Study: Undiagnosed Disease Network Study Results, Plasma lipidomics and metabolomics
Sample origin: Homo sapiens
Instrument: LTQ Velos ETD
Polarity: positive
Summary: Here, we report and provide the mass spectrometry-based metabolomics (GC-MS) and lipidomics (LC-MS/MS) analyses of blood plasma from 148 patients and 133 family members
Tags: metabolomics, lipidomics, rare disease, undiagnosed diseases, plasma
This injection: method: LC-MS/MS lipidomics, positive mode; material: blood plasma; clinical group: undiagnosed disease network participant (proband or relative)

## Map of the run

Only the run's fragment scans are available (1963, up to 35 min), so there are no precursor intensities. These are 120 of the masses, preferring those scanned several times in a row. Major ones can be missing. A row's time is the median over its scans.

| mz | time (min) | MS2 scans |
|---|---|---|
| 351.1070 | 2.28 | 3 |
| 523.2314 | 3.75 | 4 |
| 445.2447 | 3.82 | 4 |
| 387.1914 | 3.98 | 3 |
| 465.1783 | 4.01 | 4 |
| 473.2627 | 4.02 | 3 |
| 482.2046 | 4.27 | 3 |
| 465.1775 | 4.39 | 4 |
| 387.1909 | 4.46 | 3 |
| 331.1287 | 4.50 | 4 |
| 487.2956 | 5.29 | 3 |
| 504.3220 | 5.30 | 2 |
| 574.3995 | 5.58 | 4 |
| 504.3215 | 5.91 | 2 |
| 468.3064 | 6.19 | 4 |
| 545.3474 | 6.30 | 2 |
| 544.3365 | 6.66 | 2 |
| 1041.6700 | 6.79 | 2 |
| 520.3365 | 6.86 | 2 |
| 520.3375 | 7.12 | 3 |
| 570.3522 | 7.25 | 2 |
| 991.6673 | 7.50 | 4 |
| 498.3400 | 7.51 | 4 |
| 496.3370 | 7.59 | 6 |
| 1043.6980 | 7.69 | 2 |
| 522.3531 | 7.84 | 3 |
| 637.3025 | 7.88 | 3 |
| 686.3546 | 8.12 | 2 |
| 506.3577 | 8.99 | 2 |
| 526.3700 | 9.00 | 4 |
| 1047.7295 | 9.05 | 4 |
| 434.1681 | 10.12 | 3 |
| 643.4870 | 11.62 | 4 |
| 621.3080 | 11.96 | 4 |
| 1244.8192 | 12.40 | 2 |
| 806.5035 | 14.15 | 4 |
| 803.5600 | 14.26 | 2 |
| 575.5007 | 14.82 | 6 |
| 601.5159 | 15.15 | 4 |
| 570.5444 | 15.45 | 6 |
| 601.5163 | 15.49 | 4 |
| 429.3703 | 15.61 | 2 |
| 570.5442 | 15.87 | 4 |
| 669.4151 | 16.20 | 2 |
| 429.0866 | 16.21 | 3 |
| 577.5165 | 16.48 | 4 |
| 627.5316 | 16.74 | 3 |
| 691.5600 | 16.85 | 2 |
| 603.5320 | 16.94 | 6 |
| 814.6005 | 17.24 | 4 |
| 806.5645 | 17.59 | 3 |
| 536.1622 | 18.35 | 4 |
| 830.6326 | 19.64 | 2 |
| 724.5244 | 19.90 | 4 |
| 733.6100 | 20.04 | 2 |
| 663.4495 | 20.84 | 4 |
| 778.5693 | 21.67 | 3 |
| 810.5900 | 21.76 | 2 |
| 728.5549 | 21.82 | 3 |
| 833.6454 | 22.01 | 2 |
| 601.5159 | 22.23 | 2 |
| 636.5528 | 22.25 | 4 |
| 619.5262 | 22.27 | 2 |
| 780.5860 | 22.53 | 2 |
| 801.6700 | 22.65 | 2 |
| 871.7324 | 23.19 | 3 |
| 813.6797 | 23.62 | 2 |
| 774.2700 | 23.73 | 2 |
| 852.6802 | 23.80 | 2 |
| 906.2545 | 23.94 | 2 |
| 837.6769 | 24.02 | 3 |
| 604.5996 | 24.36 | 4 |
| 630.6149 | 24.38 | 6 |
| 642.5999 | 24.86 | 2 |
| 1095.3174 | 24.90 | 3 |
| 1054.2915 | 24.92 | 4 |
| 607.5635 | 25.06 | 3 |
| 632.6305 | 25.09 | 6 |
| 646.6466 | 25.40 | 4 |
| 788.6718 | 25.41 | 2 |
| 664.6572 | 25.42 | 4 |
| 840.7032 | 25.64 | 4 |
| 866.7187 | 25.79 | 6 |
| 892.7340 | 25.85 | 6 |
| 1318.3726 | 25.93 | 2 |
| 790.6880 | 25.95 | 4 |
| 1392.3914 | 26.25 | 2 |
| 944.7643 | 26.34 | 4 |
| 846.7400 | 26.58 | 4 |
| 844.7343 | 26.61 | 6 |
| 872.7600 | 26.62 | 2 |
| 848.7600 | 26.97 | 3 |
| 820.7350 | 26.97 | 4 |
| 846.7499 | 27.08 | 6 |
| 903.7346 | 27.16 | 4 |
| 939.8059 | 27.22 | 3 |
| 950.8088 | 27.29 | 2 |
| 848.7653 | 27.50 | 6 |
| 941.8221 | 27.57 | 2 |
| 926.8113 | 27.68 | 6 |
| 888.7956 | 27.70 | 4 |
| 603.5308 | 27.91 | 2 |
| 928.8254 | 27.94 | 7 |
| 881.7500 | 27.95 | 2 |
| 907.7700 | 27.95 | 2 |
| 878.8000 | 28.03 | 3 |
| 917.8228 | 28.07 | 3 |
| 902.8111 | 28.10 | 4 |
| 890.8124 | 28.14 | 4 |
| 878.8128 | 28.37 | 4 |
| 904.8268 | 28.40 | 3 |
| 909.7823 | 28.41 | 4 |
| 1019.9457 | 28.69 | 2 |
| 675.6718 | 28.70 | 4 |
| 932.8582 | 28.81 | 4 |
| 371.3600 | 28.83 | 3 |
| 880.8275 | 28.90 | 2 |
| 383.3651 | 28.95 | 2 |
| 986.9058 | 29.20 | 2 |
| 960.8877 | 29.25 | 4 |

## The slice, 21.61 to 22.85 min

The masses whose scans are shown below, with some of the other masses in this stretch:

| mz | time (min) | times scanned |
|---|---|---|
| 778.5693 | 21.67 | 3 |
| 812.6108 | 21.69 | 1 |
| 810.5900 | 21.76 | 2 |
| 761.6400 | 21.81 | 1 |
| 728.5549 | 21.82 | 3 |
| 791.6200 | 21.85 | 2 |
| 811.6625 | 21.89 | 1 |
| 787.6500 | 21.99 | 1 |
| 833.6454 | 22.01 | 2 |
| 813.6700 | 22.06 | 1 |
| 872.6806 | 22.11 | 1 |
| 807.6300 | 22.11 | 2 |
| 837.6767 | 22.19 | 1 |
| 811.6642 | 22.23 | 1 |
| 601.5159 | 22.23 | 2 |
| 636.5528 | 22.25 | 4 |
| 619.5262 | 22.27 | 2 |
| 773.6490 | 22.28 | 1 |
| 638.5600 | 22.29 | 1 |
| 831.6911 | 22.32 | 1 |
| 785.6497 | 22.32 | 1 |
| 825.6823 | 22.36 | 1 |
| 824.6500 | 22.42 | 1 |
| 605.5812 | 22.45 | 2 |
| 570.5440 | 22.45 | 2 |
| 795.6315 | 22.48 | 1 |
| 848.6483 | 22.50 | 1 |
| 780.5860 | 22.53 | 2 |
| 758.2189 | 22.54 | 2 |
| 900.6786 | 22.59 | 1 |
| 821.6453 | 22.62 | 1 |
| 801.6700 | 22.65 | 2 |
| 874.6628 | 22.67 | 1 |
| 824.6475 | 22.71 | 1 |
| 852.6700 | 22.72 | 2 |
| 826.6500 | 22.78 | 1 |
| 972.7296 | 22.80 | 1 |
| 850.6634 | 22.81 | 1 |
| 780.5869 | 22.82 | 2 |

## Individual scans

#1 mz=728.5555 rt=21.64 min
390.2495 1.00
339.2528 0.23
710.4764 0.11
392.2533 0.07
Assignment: Tentative composition C41H79NO7P+. A better scan would help confirm this.

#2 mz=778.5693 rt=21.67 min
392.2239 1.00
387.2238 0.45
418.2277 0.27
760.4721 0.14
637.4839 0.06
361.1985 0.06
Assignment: Ion formula C45H81NO7P+; adduct and structure open. Likely class: Glycerophospholipids. A better scan would help confirm this.

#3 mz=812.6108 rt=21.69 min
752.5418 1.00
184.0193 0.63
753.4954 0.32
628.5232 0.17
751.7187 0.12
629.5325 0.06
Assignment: Tentative composition C46H87NO8P+. A better scan would help confirm this.

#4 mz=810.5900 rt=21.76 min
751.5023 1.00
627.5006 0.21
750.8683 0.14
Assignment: Tentative composition C44H86NNaO8P+. A better scan would help confirm this. Some main peaks are unassigned, so the spectrum may be mixed.

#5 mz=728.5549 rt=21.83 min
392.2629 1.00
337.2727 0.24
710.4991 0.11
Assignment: Tentative composition C41H79NO7P+.

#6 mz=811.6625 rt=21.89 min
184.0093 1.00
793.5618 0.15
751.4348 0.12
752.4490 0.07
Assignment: Tentative composition C47H92N2O6P+. A better scan would help confirm this. Some main peaks are unassigned, so the spectrum may be mixed.

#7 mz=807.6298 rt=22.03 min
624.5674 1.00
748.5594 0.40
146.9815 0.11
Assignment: A weak lead: SM 40:2;O2, C45H89N2O6P, [M+Na]+.
Fragment ions: 146.9815 C2H5NaO4P+; 748.5594 C42H80NNaO6P+ (C3H9N lost)

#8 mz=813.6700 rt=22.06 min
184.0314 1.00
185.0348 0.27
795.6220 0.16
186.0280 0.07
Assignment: A weak lead: SM 42:3;O2, C47H91N2O6P, [M+H]+. What was isolated is the M+2 isotope of that ion.

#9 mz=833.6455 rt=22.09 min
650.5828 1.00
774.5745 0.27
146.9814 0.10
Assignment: C47H91N2NaO6P+; most likely C47H91N2O6P as [M+Na]+. No structure assigned. Likely class: Sphingolipids.
Fragment ions: 146.9814 C2H5NaO4P+; 774.5745 C44H82NNaO6P+ (C3H9N lost)

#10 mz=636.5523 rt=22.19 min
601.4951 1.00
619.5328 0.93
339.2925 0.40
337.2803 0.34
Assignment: Likely inorganic or metal-containing ion.

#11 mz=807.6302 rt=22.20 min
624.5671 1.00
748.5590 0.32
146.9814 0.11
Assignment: A weak lead: SM 40:2;O2, C45H89N2O6P, [M+Na]+.
Fragment ions: 146.9814 C2H5NaO4P+; 748.5590 C42H80NNaO6P+ (C3H9N lost)

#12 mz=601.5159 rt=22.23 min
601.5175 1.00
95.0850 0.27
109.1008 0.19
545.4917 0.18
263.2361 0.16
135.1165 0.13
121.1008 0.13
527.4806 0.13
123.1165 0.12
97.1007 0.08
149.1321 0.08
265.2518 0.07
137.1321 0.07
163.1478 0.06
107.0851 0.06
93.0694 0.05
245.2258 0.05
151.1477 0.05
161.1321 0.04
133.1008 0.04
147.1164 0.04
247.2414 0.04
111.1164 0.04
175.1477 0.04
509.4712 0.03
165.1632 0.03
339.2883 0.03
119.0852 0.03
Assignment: Tentative composition C39H69O4+.
Fragment ions: 93.0694 C7H9+; 95.0850 C7H11+; 97.1007 C7H13+; 107.0851 C8H11+; 109.1008 C8H13+; 111.1164 C8H15+; 119.0852 C9H11+; 121.1008 C9H13+; 123.1165 C9H15+; 133.1008 C10H13+; 135.1165 C10H15+; 137.1321 C10H17+; 147.1164 C11H15+; 149.1321 C11H17+; 151.1477 C11H19+; 161.1321 C12H17+; 163.1478 C12H19+; 165.1632 C12H21+; 175.1477 C13H19+; 245.2258 C18H29+; 247.2414 C18H31+; 263.2361 C18H31O+; 265.2518 C18H33O+; 339.2883 C21H39O3+; 509.4712 C36H61O+ (C3H8O3 lost); 527.4806 C36H63O2+ (C3H6O2 lost); 545.4917 C36H65O3+ (C3H4O lost); 601.5175 C39H69O4+ (precursor)

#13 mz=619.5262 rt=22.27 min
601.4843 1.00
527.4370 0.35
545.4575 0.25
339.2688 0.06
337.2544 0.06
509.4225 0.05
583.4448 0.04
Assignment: Tentative composition C39H71O5+. Another ion of the same compound would help confirm this. Some main peaks are unassigned, so the spectrum may be mixed.

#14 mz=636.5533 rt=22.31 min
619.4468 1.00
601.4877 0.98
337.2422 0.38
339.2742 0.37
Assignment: Tentative composition C39H74NO5+. A better scan would help confirm this. Some main peaks are unassigned, so the spectrum may be mixed.

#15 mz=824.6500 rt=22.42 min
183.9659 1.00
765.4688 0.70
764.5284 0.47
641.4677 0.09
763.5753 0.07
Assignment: Tentative composition C48H91NO7P+. A better scan would help confirm this. Some main peaks are unassigned, so the spectrum may be mixed.

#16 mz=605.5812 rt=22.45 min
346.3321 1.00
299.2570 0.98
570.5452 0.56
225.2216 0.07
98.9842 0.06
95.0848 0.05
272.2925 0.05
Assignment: Losses from the precursor: H2O + NH3 to 570.5452. Small ions: 95.0848 C7H11+.

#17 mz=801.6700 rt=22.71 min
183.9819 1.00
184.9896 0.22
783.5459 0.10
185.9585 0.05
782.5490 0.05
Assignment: Tentative composition C46H92N2O6P+. What was isolated is the M+2 isotope of that ion.

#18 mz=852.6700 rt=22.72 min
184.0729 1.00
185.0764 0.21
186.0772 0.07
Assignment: A weak lead: PC O-42:5, C50H92NO7P, [M+H]+. What was isolated is the M+2 isotope of that ion.

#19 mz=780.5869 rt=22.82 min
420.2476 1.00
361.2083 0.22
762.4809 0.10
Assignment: Ion formula C45H83NO7P+; adduct and structure open. A better scan would help confirm this.

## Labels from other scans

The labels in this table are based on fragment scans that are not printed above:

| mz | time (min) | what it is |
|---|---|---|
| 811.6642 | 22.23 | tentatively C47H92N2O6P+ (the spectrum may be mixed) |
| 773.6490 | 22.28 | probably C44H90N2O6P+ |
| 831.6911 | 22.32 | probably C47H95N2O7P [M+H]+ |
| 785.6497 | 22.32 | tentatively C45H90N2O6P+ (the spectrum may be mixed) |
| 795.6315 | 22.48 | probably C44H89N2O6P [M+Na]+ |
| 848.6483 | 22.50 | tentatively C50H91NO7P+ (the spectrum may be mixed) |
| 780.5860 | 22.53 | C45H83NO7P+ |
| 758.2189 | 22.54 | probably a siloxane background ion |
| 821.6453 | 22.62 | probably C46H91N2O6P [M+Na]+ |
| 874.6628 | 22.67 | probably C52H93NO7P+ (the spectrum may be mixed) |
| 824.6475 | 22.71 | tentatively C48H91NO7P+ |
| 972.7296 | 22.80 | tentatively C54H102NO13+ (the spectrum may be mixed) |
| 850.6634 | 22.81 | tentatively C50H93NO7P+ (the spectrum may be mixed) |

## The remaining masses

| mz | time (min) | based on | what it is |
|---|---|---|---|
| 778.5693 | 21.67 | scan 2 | probably C45H81NO7P+ |
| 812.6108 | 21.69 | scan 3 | tentatively C46H87NO8P+ |
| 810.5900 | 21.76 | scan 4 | tentatively C44H86NNaO8P+ (the spectrum may be mixed) |
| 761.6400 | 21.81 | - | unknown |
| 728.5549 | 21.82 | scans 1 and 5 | tentatively C41H79NO7P+ |
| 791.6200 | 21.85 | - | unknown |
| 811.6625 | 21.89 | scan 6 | tentatively C47H92N2O6P+ (the spectrum may be mixed) |
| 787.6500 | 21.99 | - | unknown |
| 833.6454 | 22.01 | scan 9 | probably C47H91N2O6P [M+Na]+ |
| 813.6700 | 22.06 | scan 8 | perhaps an isotope peak of C47H92N2O6P+ |
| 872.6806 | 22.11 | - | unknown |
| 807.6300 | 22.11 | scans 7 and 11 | tentatively SM 40:2;O2, C45H89N2O6P [M+Na]+ |
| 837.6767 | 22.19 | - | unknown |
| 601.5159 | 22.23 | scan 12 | tentatively C39H69O4+ |
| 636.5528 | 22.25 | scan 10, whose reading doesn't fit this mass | unknown |
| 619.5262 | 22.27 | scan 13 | tentatively C39H71O5+ (the spectrum may be mixed) |
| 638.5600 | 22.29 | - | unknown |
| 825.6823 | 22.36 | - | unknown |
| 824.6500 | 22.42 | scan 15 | tentatively C48H91NO7P+ (the spectrum may be mixed) |
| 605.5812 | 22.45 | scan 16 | unknown |
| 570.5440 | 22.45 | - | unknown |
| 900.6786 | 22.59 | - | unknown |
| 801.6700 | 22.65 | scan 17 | perhaps an isotope peak of C46H92N2O6P+ |
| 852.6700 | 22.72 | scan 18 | perhaps an isotope peak of C50H93NO7P+ |
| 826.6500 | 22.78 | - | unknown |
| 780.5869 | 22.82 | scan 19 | probably C45H83NO7P+ |